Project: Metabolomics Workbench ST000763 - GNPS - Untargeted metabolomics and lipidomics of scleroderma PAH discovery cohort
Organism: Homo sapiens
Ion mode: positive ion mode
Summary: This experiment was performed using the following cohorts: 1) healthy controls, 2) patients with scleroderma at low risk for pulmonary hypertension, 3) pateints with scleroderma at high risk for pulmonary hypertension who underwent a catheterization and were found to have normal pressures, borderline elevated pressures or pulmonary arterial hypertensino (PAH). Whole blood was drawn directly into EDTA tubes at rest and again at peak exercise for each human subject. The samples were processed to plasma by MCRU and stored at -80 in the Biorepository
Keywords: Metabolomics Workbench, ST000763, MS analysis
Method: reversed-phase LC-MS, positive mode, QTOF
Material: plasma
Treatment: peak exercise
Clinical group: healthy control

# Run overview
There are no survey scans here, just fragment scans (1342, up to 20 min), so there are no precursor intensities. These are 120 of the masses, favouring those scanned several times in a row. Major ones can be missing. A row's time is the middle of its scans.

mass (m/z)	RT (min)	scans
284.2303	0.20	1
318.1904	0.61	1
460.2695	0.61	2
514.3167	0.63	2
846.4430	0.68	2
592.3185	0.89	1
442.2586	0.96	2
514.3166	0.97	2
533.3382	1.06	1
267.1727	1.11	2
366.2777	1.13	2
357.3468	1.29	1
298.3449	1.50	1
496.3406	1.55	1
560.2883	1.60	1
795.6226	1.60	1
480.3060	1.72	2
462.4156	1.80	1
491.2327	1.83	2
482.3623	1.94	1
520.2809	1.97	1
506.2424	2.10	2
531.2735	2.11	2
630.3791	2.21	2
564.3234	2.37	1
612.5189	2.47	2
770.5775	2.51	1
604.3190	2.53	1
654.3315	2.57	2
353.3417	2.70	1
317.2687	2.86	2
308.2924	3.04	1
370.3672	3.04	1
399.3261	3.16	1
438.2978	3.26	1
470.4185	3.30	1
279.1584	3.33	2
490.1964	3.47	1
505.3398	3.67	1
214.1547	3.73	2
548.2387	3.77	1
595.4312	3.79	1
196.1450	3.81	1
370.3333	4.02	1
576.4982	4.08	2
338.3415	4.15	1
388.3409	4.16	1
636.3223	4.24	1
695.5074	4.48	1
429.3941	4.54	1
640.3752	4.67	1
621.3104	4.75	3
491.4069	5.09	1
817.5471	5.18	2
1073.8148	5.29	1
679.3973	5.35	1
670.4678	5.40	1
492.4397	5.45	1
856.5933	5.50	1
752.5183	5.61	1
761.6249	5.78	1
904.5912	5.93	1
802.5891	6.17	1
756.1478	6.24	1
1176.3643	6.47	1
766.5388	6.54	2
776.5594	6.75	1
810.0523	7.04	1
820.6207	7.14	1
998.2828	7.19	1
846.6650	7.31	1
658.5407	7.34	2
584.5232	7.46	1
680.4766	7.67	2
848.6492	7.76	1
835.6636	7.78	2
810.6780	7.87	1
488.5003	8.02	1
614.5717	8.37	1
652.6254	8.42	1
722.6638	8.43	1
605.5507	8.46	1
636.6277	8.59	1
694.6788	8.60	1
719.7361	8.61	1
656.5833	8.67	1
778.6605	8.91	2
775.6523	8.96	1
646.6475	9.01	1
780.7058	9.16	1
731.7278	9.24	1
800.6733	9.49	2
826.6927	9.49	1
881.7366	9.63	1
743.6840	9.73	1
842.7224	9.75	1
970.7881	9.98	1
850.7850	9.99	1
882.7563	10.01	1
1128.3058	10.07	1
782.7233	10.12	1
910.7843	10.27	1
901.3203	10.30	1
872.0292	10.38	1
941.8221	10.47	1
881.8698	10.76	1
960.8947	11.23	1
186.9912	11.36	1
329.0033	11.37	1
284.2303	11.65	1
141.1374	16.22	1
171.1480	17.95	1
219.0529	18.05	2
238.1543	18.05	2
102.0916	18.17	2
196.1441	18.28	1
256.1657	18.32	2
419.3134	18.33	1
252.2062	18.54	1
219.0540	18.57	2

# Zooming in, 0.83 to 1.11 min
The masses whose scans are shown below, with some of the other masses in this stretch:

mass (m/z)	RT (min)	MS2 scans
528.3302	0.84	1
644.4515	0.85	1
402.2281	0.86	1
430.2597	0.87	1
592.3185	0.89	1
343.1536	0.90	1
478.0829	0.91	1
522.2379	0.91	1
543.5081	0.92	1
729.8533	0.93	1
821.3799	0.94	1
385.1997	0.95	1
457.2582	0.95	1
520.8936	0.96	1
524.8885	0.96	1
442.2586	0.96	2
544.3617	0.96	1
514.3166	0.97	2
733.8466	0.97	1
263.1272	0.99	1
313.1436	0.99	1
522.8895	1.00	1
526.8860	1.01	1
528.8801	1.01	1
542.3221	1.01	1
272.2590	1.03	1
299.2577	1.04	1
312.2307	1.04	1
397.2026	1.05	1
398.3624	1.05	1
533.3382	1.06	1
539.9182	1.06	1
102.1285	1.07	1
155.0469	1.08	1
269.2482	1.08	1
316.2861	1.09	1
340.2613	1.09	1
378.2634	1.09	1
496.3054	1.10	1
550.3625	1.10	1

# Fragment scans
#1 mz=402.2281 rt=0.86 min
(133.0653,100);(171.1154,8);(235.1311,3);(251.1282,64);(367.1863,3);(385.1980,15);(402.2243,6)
Best ion formula, uncertain: C23H32NO5+.
Fragment ions:
  133.0653: C9H9O+
  251.1282: C14H19O4+
  402.2243: precursor

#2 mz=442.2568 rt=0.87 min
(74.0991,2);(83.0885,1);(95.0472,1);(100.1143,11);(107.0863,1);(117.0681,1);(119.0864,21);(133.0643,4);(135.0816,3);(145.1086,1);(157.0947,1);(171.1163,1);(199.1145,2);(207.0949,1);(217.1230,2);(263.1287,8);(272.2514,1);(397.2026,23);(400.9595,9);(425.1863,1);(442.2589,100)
Best ion formula, uncertain: C26H36NO5+.
Fragment ions:
  107.0863: C8H11+
  119.0864: C9H11+
  133.0643: C9H9O+
  135.0816: C9H11O+
  217.1230: C14H17O2+
  263.1287: C15H19O4+
  397.2026: C24H29O5+ (C2H7N lost)
  442.2589: precursor

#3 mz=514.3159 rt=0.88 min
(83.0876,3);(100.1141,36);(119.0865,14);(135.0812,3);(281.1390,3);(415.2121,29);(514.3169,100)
Best ion formula, uncertain: C30H44NO6+. This scan alone may not settle the call.
Fragment ions:
  119.0865: C9H11+
  135.0812: C9H11O+
  281.1390: C15H21O5+
  415.2121: C24H31O6+ (C6H13N lost)
  514.3169: precursor

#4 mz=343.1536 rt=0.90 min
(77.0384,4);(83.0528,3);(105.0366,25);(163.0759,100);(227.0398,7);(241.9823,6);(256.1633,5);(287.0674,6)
Best ion formula, uncertain: C20H23O5+. This ion alone may not settle the call.
Fragment ions:
  77.0384: C6H5+
  163.0759: C10H11O2+

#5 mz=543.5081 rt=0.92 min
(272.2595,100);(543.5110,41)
Best ion formula, uncertain: C32H67N2O4+.
Fragment ions:
  272.2595: C16H34NO2+
  543.5110: precursor

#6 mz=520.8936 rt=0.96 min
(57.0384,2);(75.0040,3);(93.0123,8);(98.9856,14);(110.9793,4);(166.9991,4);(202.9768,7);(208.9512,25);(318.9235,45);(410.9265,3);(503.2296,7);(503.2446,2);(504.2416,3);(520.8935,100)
Likely inorganic or metal-containing ion.

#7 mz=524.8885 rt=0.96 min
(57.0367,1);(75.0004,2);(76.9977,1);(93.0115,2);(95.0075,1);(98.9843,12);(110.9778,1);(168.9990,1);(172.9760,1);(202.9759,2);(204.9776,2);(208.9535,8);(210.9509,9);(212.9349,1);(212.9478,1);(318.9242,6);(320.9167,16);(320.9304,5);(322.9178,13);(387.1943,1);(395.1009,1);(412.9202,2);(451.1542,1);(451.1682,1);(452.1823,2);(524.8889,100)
Likely inorganic or metal-containing ion.

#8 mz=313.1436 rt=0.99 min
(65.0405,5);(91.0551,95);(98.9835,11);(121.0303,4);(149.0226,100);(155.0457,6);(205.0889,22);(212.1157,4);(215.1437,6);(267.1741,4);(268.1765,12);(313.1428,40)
Likely Benzyl butyl phthalate, CCCCOC(=O)c1ccccc1C(=O)OCc1ccccc1 or a close isomer (C19H20O4, [M+H]+). Class: Benzene and substituted derivatives.
Fragment ions:
  91.0551: C7H7+
  149.0226: C8H5O3+
  215.1437: C15H19O+ (C4H2O3 lost)
  313.1428: precursor

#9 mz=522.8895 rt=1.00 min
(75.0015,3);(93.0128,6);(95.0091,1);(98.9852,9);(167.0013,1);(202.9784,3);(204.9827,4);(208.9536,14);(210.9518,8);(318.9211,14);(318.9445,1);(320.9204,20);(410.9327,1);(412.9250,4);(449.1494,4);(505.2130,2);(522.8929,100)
Likely inorganic or metal-containing ion.

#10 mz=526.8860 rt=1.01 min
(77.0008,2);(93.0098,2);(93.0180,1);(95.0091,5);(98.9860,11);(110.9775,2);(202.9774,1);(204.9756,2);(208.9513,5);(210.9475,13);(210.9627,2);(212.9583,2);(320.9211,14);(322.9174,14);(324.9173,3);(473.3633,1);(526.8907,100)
Likely inorganic or metal-containing ion.

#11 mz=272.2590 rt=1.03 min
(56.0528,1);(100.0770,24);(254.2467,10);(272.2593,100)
Best ion formula, uncertain: C16H34NO2+. This scan alone may not settle the call.

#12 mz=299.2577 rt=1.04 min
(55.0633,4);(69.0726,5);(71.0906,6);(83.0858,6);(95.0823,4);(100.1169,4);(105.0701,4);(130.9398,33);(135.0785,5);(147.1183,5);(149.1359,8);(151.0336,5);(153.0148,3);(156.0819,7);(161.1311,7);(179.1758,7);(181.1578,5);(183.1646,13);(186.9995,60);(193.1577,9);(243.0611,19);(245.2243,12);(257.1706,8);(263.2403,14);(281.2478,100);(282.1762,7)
Neutral losses: H2O to 281.2478. Low-mass fragments fit 83.0858 C6H11+.

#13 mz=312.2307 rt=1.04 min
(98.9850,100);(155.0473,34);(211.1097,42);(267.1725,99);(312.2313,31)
Ion C14H35NO4P+, likely [M+NH4]+ of C14H31O4P; structure open. Class: Organic phosphoric acids and derivatives.
Structure candidates for C14H31O4P [M+NH4]+, most likely first:
  dibutyl hexyl phosphate, CCCCCCOP(=O)(OCCCC)OCCCC (0.11)
  butyl ethyl octyl phosphate, CCCCCCCCOP(=O)(OCC)OCCCC (0.04)
  other (0.85)
Fragment ions:
  98.9850: H4O4P+
  155.0473: C4H12O4P+
  211.1097: C8H20O4P+
  267.1725: C12H28O4P+ (C2H7N lost)
  312.2313: precursor

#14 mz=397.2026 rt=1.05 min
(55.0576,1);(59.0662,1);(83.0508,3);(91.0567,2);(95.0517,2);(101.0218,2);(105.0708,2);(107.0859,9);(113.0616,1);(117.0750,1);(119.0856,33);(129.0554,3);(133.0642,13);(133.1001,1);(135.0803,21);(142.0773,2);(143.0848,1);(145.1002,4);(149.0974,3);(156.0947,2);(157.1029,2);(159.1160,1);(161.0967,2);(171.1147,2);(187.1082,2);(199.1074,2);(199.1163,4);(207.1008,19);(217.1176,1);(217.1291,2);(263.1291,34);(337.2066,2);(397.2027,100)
Best ion formula, uncertain: C24H29O5+.
Structure candidates for C24H30O6 [M+H-H2O]+, most likely first:
  Dimethyldibenzylidene sorbitol, Cc1ccc(C2OC3COC(c4ccc(C)c(C)c4)OC3C(C(O)CO)O2)cc1C (0.10)
  Cc1cc(C)cc(C2OC3COC(c4cc(C)cc(C)c4)OC3C(C(O)CO)O2)c1 (0.03)
  other (0.87)
Fragment ions:
  105.0708: C8H9+
  107.0859: C8H11+
  119.0856: C9H11+
  129.0554: C6H9O3+
  133.0642: C9H9O+
  135.0803: C9H11O+
  145.1002: C11H13+
  161.0967: C11H13O+
  207.1008: C12H15O3+
  263.1291: C15H19O4+
  397.2027: precursor

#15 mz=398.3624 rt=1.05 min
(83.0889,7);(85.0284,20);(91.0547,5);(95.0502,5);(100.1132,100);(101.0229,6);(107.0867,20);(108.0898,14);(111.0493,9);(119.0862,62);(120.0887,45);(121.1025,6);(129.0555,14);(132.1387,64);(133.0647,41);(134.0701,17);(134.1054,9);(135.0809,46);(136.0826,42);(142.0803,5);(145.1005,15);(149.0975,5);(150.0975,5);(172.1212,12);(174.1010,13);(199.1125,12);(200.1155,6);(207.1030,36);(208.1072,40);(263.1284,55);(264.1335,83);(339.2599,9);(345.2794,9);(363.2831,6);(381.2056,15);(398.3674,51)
Best ion formula, uncertain: C24H48NO3+.

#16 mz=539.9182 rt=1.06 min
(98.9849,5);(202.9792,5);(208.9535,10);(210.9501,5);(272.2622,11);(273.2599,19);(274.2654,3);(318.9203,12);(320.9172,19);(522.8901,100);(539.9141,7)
Likely inorganic or metal-containing ion.

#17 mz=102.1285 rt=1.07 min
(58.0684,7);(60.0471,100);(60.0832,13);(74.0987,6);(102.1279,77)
Best ion formula, uncertain: C6H16N+.

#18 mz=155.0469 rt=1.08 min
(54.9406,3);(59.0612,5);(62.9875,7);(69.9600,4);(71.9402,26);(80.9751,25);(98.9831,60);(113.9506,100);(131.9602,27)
Likely inorganic or metal-containing ion. Possibly formed in the source.

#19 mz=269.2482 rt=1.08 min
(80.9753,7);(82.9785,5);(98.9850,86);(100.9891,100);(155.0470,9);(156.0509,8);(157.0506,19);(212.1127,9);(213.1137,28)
Best ion formula, uncertain: C17H33O2+. This scan alone may not settle the call. Much of the strong signal is not assigned to this ion.

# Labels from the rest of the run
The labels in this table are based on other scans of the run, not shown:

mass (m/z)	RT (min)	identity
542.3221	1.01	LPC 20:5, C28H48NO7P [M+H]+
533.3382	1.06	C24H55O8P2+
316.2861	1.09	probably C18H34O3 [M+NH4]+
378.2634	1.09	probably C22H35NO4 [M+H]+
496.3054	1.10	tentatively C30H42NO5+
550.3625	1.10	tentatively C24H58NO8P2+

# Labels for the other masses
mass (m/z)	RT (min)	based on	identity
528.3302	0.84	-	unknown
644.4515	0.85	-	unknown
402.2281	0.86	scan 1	tentatively C23H32NO5+
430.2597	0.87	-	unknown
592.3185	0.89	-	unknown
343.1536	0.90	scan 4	tentatively C20H23O5+
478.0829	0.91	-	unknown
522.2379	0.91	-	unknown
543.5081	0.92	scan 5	tentatively C32H67N2O4+
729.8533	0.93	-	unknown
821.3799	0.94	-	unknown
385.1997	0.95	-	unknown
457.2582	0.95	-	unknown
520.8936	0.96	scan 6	probably an inorganic or metal-containing ion
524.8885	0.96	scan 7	probably an inorganic or metal-containing ion
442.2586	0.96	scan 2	tentatively C26H36NO5+
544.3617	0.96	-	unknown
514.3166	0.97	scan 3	tentatively C30H44NO6+
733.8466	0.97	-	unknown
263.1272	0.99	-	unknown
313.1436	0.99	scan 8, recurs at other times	likely Benzyl butyl phthalate or an isomer, C19H20O4 [M+H]+, usually a lab contaminant (perhaps background, or a peak's tail)
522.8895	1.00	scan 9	probably an inorganic or metal-containing ion
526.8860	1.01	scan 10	probably an inorganic or metal-containing ion
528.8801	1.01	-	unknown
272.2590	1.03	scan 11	tentatively C16H34NO2+
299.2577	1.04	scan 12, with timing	probably [M+H]+ of the molecule that gives 316.2861 (C18H34O3)
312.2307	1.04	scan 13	probably C14H31O4P [M+NH4]+
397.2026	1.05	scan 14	tentatively C24H29O5+
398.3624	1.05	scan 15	tentatively C24H48NO3+
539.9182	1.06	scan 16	probably an inorganic or metal-containing ion
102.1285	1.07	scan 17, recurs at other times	tentatively C6H16N+ (perhaps background, or a peak's tail)
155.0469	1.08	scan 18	probably an inorganic or metal-containing ion
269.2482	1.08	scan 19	tentatively C17H33O2+ (the spectrum may be mixed)
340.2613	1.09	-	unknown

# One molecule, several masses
- At 1.09 min, 2 masses probably come from one molecule, C18H34O3: 316.2861 [M+NH4]+ and 299.2577 [M+H]+.